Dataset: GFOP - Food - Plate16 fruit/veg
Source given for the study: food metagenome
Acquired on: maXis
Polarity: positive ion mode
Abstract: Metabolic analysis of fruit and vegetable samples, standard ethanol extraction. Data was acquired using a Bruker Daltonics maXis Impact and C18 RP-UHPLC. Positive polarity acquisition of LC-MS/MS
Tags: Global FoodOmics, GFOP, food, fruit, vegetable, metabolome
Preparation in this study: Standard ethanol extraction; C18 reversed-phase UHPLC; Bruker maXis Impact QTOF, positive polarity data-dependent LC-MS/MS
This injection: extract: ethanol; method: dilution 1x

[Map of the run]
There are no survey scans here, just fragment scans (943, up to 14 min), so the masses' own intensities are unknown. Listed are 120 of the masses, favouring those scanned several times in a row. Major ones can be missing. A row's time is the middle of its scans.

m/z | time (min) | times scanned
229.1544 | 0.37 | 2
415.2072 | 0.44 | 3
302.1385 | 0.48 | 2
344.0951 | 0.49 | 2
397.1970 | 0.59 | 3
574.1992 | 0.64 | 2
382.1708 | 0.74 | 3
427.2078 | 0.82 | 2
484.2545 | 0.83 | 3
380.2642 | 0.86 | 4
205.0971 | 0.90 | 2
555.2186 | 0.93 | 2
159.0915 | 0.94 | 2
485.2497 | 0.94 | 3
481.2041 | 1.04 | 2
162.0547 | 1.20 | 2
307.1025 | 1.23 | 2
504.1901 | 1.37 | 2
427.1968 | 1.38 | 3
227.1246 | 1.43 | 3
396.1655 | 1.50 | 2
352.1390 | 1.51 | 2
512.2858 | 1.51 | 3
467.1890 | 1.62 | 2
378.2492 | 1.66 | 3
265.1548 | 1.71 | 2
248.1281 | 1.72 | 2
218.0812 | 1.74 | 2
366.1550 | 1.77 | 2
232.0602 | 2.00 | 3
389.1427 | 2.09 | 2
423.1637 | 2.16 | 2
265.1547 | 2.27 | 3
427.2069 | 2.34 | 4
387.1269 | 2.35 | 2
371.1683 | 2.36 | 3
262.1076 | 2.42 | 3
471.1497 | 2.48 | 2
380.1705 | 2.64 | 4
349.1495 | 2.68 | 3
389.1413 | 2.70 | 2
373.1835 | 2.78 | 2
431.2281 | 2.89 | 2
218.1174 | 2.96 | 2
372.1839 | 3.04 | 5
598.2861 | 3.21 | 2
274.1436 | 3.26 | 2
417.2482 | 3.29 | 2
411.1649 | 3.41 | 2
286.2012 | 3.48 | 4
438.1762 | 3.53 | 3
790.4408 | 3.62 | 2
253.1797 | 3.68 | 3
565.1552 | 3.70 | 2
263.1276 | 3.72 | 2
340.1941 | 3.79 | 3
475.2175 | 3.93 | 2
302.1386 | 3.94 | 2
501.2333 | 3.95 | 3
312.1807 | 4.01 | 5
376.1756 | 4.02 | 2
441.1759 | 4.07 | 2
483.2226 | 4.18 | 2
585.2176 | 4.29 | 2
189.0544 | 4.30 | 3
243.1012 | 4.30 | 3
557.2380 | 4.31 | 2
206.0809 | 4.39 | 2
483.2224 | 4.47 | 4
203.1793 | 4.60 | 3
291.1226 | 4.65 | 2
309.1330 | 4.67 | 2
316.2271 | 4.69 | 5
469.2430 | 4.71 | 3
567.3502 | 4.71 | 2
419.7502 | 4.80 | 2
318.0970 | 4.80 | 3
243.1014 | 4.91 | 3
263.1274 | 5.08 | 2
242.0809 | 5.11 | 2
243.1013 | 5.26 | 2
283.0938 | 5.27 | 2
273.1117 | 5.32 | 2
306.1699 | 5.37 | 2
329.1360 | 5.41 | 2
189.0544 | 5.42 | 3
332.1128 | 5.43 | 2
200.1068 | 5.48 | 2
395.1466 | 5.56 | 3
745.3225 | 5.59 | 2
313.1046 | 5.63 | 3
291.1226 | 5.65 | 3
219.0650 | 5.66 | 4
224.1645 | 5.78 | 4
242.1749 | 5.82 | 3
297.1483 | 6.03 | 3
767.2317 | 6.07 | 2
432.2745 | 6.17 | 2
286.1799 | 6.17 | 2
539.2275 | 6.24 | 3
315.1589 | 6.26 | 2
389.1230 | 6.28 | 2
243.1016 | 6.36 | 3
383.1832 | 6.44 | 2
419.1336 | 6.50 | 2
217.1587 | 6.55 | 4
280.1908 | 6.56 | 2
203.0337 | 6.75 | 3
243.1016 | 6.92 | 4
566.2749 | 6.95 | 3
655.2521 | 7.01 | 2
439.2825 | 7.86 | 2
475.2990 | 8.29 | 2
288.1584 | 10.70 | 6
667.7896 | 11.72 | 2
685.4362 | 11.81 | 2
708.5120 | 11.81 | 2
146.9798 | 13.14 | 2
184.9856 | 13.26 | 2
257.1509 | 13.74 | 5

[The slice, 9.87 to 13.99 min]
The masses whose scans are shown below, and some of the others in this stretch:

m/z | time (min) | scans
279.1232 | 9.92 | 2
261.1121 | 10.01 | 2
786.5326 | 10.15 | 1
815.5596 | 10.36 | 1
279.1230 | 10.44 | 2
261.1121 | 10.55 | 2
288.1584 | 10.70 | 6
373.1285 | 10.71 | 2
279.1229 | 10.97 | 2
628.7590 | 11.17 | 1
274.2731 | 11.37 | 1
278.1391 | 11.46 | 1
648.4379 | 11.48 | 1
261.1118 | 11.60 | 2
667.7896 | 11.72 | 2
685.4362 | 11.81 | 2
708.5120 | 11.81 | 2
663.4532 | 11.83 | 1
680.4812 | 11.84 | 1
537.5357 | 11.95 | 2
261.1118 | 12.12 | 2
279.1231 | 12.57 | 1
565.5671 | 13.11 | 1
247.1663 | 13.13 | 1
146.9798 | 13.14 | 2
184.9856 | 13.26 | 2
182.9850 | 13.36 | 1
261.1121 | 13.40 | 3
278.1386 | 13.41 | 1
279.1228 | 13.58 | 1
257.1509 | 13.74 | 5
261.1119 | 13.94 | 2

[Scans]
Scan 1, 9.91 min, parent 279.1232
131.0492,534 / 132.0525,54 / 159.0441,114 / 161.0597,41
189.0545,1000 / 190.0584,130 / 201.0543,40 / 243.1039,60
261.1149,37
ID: [M+H]+ of Meranzin (C15H18O5); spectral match. COc1ccc2ccc(=O)oc2c1CC(O)C(C)(C)O. (Phenylpropanoids and polyketides / Coumarins and derivatives).
Peak formulas, by exact mass:
201.0543: C12H9O3+
189.0545: C11H9O3+ (piece *Cc1c(OC)ccc2ccc(=O)oc12)
161.0597: C10H9O2+
159.0441: C10H7O2+
131.0492: C9H7O+

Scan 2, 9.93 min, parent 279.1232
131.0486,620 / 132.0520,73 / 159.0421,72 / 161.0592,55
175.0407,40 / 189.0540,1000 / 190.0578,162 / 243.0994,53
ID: Best ion formula, uncertain: C15H19O5+. This ion alone may not settle the call.
Peak formulas, by exact mass:
189.0540: C11H9O3+ (loss of C4H10O2)
161.0592: C10H9O2+
131.0486: C9H7O+

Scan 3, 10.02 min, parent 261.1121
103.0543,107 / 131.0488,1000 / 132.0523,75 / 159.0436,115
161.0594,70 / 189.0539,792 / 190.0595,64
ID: Ion C15H17O4+, likely [M+H]+ of C15H16O4; structure open. Likely class: Coumarins and derivatives.
Candidates, with the chance of each:
Meranzin, COc1ccc2ccc(=O)oc2c1CC(O)C(C)(C)O as [M+H-H2O]+, p=0.13
Isomeranzin, COc1ccc2ccc(=O)oc2c1CC(=O)C(C)C as [M+H]+, p=0.09
Meranzin, COc1ccc2ccc(=O)oc2c1CC1OC1(C)C as [M+H]+, p=0.08
something else, p=0.70
Peak formulas, by exact mass:
189.0539: C11H9O3+ (loss of C4H8O)
161.0594: C10H9O2+
159.0436: C10H7O2+
131.0488: C9H7O+
103.0543: C8H7+

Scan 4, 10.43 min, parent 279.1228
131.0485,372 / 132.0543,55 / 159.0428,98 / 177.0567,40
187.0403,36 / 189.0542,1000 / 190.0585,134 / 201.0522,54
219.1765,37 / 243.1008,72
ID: Best ion formula, uncertain: C15H19O5+. This ion alone may not settle the call.
Peak formulas, by exact mass:
243.1008: C15H15O3+ (loss of 2 H2O)
189.0542: C11H9O3+ (loss of C4H10O2)
131.0485: C9H7O+

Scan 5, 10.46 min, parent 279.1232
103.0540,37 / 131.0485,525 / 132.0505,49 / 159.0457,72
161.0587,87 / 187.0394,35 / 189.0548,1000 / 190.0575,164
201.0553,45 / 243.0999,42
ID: [M+H]+, C15H18O5, COc1ccc2ccc(=O)oc2c1CC(O)C(C)(C)O, Meranzin [level 2].
Peak formulas, by exact mass:
201.0553: C12H9O3+
189.0548: C11H9O3+ (piece *Cc1c(OC)ccc2ccc(=O)oc12)
161.0587: C10H9O2+
131.0485: C9H7O+

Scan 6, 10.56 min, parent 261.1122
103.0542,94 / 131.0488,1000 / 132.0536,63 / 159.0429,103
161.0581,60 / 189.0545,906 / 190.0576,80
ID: Ion C15H17O4+, likely [M+H]+ of C15H16O4; structure open. Likely class: Coumarins and derivatives.
Candidates, with the chance of each:
Meranzin, COc1ccc2ccc(=O)oc2c1CC(O)C(C)(C)O as [M+H-H2O]+, p=0.13
Isomeranzin, COc1ccc2ccc(=O)oc2c1CC(=O)C(C)C as [M+H]+, p=0.09
Meranzin, COc1ccc2ccc(=O)oc2c1CC1OC1(C)C as [M+H]+, p=0.08
something else, p=0.70
Peak formulas, by exact mass:
189.0545: C11H9O3+ (loss of C4H8O)
159.0429: C10H7O2+
131.0488: C9H7O+
103.0542: C8H7+

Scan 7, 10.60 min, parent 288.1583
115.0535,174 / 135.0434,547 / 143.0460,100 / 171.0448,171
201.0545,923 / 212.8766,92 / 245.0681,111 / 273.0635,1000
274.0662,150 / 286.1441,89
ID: Composition C17H22NO3+; not identified further. Likely class: Benzodioxoles.
Peak formulas, by exact mass:
201.0545: C12H9O3+ (loss of C5H13N)
135.0434: C8H7O2+
115.0535: C9H7+

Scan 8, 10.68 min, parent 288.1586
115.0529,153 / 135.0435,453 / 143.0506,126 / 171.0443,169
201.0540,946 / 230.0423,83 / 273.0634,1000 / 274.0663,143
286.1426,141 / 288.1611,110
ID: Composition C17H22NO3+; not identified further. Likely class: Benzodioxoles.
Peak formulas, by exact mass:
288.1611: C17H22NO3+ precursor
201.0540: C12H9O3+ (loss of C5H13N)
171.0443: C11H7O2+
135.0435: C8H7O2+

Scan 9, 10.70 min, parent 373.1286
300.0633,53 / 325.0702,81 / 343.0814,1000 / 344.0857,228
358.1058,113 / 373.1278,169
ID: [M+H]+ of C20H20O7; a weak lead is Tangeritin, COc1ccc(-c2cc(=O)c3c(OC)c(OC)c(OC)c(OC)c3o2)cc1 or something close to it. Likely class: Flavonoids.
Candidates for C20H20O7 [M+H]+, with the chance of each:
Tangeritin, COc1ccc(-c2cc(=O)c3c(OC)c(OC)c(OC)c(OC)c3o2)cc1, p=0.34
3,4',5,6,7-Pentamethoxyflavone, COc1ccc(-c2oc3cc(OC)c(OC)c(OC)c3c(=O)c2OC)cc1, p=0.07
Auranetin, COc1ccc(-c2oc3c(OC)c(OC)c(OC)cc3c(=O)c2OC)cc1, p=0.07
something else, p=0.52
Peak formulas, by exact mass:
373.1278: C20H21O7+ precursor
343.0814: C18H15O7+ (loss of C2H6)
325.0702: C18H13O6+

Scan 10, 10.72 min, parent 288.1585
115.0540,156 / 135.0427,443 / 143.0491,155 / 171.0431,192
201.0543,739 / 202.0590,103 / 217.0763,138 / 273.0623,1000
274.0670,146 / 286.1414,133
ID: Composition C17H22NO3+; not identified further.

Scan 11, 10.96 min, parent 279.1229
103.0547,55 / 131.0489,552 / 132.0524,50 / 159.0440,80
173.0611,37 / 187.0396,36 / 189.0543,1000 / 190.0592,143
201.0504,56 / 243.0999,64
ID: Putatively Meranzin (C15H18O5, [M+H]+): COc1ccc2ccc(=O)oc2c1CC(O)C(C)(C)O.
Peak formulas, by exact mass:
189.0543: C11H9O3+ (piece *Cc1c(OC)ccc2ccc(=O)oc12)
159.0440: C10H7O2+
131.0489: C9H7O+

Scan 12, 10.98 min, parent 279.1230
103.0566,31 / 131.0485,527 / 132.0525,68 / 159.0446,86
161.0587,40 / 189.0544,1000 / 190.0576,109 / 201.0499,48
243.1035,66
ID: [M+H]+, C15H18O5, COc1ccc2ccc(=O)oc2c1CC(O)C(C)(C)O, Meranzin [level 2].
Peak formulas, by exact mass:
189.0544: C11H9O3+ (piece *Cc1c(OC)ccc2ccc(=O)oc12)
161.0587: C10H9O2+
159.0446: C10H7O2+
131.0485: C9H7O+

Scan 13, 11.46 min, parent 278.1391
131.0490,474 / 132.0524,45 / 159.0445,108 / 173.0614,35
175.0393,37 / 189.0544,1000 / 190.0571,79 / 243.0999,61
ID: Ion C15H20NO4+, likely [M+NH4]+ of C15H16O4; structure open. Likely class: Coumarins and derivatives.
Candidates for C15H16O4 [M+NH4]+, with the chance of each:
Isomeranzin, COc1ccc2ccc(=O)oc2c1CC(=O)C(C)C, p=0.14
Meranzin, COc1ccc2ccc(=O)oc2c1CC1OC1(C)C, p=0.07
something else, p=0.79
Peak formulas, by exact mass:
189.0544: C11H9O3+ (loss of C4H11NO)
159.0445: C10H7O2+
131.0490: C9H7O+

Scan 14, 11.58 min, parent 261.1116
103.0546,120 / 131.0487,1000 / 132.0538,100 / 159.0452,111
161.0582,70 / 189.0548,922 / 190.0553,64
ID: Ion C15H17O4+, likely [M+H]+ of C15H16O4; structure open. Likely class: Coumarins and derivatives.
Candidates, with the chance of each:
Meranzin, COc1ccc2ccc(=O)oc2c1CC(O)C(C)(C)O as [M+H-H2O]+, p=0.13
Isomeranzin, COc1ccc2ccc(=O)oc2c1CC(=O)C(C)C as [M+H]+, p=0.09
Meranzin, COc1ccc2ccc(=O)oc2c1CC1OC1(C)C as [M+H]+, p=0.08
something else, p=0.70
Peak formulas, by exact mass:
189.0548: C11H9O3+ (loss of C4H8O)
131.0487: C9H7O+
103.0546: C8H7+

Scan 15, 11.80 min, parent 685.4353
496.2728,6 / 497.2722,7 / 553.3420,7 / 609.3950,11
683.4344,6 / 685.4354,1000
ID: Best ion formula, uncertain: C42H63NaO4P+. This ion alone may not settle the call.

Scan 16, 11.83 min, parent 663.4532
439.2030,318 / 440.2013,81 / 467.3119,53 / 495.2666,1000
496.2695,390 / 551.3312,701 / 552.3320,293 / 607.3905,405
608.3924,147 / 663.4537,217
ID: C42H63O4P, seen as [M+H]+. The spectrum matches Tris(2,4-di-tert-butylphenyl)phosphate, CC(C)(C)c1ccc(OP(=O)(Oc2ccc(C(C)(C)C)cc2C(C)(C)C)Oc2ccc(C(C)(C)C)cc2C(C)(C)C)c(C(C)(C)C)c1 (MSI level 2).
Peak formulas, by exact mass:
663.4537: C42H64O4P+ precursor
607.3905: C38H56O4P+ (loss of C4H8)
495.2666: C30H40O4P+
439.2030: C26H32O4P+

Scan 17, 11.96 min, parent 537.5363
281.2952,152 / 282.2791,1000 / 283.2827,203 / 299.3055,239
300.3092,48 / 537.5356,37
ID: [M+H]+ of C34H68N2O2; a weak lead is N-[2-(hexadecanoylamino)ethyl]hexadecanamide, CCCCCCCCCCCCCCCC(=O)NCCNC(=O)CCCCCCCCCCCCCCC or something close to it. Likely class: Fatty Acyls.
Peak formulas, by exact mass:
537.5356: C34H69N2O2+ precursor
299.3055: C18H39N2O+
282.2791: C18H36NO+
281.2952: C18H37N2+

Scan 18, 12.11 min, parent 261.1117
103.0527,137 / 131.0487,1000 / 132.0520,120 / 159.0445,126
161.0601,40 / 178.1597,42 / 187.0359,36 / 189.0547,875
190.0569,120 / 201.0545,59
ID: Ion C15H17O4+, likely [M+H]+ of C15H16O4; structure open. Likely class: Coumarins and derivatives.
Candidates, with the chance of each:
Meranzin, COc1ccc2ccc(=O)oc2c1CC(O)C(C)(C)O as [M+H-H2O]+, p=0.13
Isomeranzin, COc1ccc2ccc(=O)oc2c1CC(=O)C(C)C as [M+H]+, p=0.09
Meranzin, COc1ccc2ccc(=O)oc2c1CC1OC1(C)C as [M+H]+, p=0.08
something else, p=0.70
Peak formulas, by exact mass:
201.0545: C12H9O3+ (loss of C3H8O)
189.0547: C11H9O3+ (loss of C4H8O)
161.0601: C10H9O2+
159.0445: C10H7O2+
131.0487: C9H7O+

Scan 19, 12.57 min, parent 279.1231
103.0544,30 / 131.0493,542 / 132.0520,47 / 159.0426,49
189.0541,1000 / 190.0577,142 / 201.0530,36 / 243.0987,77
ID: Putatively Meranzin (C15H18O5, [M+H]+): COc1ccc2ccc(=O)oc2c1CC(O)C(C)(C)O. (Coumarins and derivatives).
Peak formulas, by exact mass:
189.0541: C11H9O3+ (piece *Cc1c(OC)ccc2ccc(=O)oc12)
131.0493: C9H7O+

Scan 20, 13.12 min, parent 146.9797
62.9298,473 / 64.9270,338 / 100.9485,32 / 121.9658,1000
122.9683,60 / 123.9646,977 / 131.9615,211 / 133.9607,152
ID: Likely inorganic or metal-containing ion.

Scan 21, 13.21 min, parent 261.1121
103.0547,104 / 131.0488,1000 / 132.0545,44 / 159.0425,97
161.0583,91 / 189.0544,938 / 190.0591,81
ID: Ion C15H17O4+, likely [M+H]+ of C15H16O4; structure open. Likely class: Coumarins and derivatives.
Candidates, with the chance of each:
Meranzin, COc1ccc2ccc(=O)oc2c1CC(O)C(C)(C)O as [M+H-H2O]+, p=0.13
Isomeranzin, COc1ccc2ccc(=O)oc2c1CC(=O)C(C)C as [M+H]+, p=0.09
Meranzin, COc1ccc2ccc(=O)oc2c1CC1OC1(C)C as [M+H]+, p=0.08
something else, p=0.70
Peak formulas, by exact mass:
189.0544: C11H9O3+ (loss of C4H8O)
131.0488: C9H7O+
103.0547: C8H7+

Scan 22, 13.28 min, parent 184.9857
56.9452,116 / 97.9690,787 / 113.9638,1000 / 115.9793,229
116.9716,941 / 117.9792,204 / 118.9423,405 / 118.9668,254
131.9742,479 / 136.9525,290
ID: Likely inorganic or metal-containing ion.

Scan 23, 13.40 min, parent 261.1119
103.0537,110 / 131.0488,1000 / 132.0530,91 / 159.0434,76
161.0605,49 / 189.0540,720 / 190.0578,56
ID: Ion C15H17O4+, likely [M+H]+ of C15H16O4; structure open. Likely class: Coumarins and derivatives.
Candidates, with the chance of each:
Meranzin, COc1ccc2ccc(=O)oc2c1CC(O)C(C)(C)O as [M+H-H2O]+, p=0.13
Isomeranzin, COc1ccc2ccc(=O)oc2c1CC(=O)C(C)C as [M+H]+, p=0.09
Meranzin, COc1ccc2ccc(=O)oc2c1CC1OC1(C)C as [M+H]+, p=0.08
something else, p=0.70
Peak formulas, by exact mass:
189.0540: C11H9O3+ (loss of C4H8O)
161.0605: C10H9O2+
159.0434: C10H7O2+
131.0488: C9H7O+
103.0537: C8H7+

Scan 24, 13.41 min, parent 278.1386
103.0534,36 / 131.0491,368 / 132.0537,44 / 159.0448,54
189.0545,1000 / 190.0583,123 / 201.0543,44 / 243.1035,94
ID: Composition C15H20NO4+; not identified further. This ion alone may not settle the call.
Peak formulas, by exact mass:
201.0543: C12H9O3+
189.0545: C11H9O3+ (loss of C4H11NO)
159.0448: C10H7O2+
131.0491: C9H7O+

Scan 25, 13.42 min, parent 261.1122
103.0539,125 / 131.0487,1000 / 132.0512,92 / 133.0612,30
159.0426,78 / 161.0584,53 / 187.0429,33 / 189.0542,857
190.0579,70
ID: Neutral formula C15H18O5 ([M+H-H2O]+); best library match Meranzin, SMILES COc1ccc2ccc(=O)oc2c1CC(O)C(C)(C)O. Compound class: Phenylpropanoids and polyketides / Coumarins and derivatives.
Peak formulas, by exact mass:
189.0542: C11H9O3+ (loss of C4H8O)
131.0487: C9H7O+
103.0539: C8H7+

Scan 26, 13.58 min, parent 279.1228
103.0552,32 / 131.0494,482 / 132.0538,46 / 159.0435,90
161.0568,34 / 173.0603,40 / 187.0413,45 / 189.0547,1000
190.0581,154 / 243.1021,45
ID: Meranzin, C15H18O5, [M+H]+, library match (level 2). SMILES COc1ccc2ccc(=O)oc2c1CC(O)C(C)(C)O. (Phenylpropanoids and polyketides > Coumarins and derivatives).
Peak formulas, by exact mass:
243.1021: C15H15O3+ (loss of 2 H2O)
189.0547: C11H9O3+ (piece *Cc1c(OC)ccc2ccc(=O)oc12)
173.0603: C11H9O2+
159.0435: C10H7O2+
131.0494: C9H7O+

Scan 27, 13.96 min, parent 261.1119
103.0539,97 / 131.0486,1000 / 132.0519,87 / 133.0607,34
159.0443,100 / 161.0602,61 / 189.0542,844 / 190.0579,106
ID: Ion C15H17O4+, likely [M+H]+ of C15H16O4; structure open. Likely class: Coumarins and derivatives.
Candidates, with the chance of each:
Meranzin, COc1ccc2ccc(=O)oc2c1CC(O)C(C)(C)O as [M+H-H2O]+, p=0.13
Isomeranzin, COc1ccc2ccc(=O)oc2c1CC(=O)C(C)C as [M+H]+, p=0.09
Meranzin, COc1ccc2ccc(=O)oc2c1CC1OC1(C)C as [M+H]+, p=0.08
something else, p=0.70
Peak formulas, by exact mass:
189.0542: C11H9O3+ (loss of C4H8O)
161.0602: C10H9O2+
159.0443: C10H7O2+
131.0486: C9H7O+
103.0539: C8H7+

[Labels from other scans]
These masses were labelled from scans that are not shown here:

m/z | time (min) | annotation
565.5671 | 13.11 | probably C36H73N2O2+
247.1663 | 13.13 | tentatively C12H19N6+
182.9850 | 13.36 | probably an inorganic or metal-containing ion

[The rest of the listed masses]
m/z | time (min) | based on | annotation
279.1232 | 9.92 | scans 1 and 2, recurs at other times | putatively Meranzin, C15H18O5 [M+H]+ (perhaps background, or a peak's tail)
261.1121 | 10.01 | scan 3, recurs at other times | probably C15H16O4 [M+H]+ (perhaps background, or a peak's tail)
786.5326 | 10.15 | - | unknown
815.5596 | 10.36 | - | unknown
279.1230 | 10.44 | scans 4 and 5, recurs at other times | putatively Meranzin, C15H18O5 [M+H]+ (perhaps background, or a peak's tail)
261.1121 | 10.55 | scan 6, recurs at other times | probably C15H16O4 [M+H]+ (perhaps background, or a peak's tail)
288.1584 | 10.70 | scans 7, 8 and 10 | C17H22NO3+
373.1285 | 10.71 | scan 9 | tentatively Tangeritin or an isomer, C20H20O7 [M+H]+
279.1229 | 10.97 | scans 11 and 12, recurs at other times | putatively Meranzin, C15H18O5 [M+H]+ (perhaps background, or a peak's tail)
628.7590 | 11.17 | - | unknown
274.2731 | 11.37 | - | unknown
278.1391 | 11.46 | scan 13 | probably C15H16O4 [M+NH4]+
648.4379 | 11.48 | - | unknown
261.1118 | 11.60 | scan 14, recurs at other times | probably C15H16O4 [M+H]+ (perhaps background, or a peak's tail)
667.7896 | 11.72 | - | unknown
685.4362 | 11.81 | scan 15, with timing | probably [M+Na]+ of the molecule that gives 663.4532 (putatively Tris(2,4-di-tert-butylphenyl)phosphate), usually a lab contaminant
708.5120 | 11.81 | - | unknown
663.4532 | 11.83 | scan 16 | putatively Tris(2,4-di-tert-butylphenyl)phosphate, C42H63O4P [M+H]+, usually a lab contaminant
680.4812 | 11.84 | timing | probably [M+NH4]+ of the molecule that gives 663.4532 (putatively Tris(2,4-di-tert-butylphenyl)phosphate), usually a lab contaminant
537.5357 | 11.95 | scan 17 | tentatively N-[2-(hexadecanoylamino)ethyl]hexadecanamide or an isomer, C34H68N2O2 [M+H]+, usually a lab contaminant
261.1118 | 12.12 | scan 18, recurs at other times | probably C15H16O4 [M+H]+ (perhaps background, or a peak's tail)
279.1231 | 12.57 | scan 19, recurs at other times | putatively Meranzin, C15H18O5 [M+H]+ (perhaps background, or a peak's tail)
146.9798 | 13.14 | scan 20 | probably an inorganic or metal-containing ion
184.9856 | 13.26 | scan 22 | probably an inorganic or metal-containing ion
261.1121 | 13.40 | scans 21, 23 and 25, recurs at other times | putatively Meranzin, C15H18O5 [M+H-H2O]+ (perhaps background, or a peak's tail)
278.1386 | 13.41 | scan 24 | probably C15H20NO4+
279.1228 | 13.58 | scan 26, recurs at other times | putatively Meranzin, C15H18O5 [M+H]+ (perhaps background, or a peak's tail)
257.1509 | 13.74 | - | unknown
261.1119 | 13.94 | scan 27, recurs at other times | probably C15H16O4 [M+H]+ (perhaps background, or a peak's tail)

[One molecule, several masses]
- At 11.83 min, 3 masses probably come from one molecule, putatively Tris(2,4-di-tert-butylphenyl)phosphate (C42H63O4P), usually a lab contaminant: 663.4532 [M+H]+, 685.4362 [M+Na]+ and 680.4812 [M+NH4]+.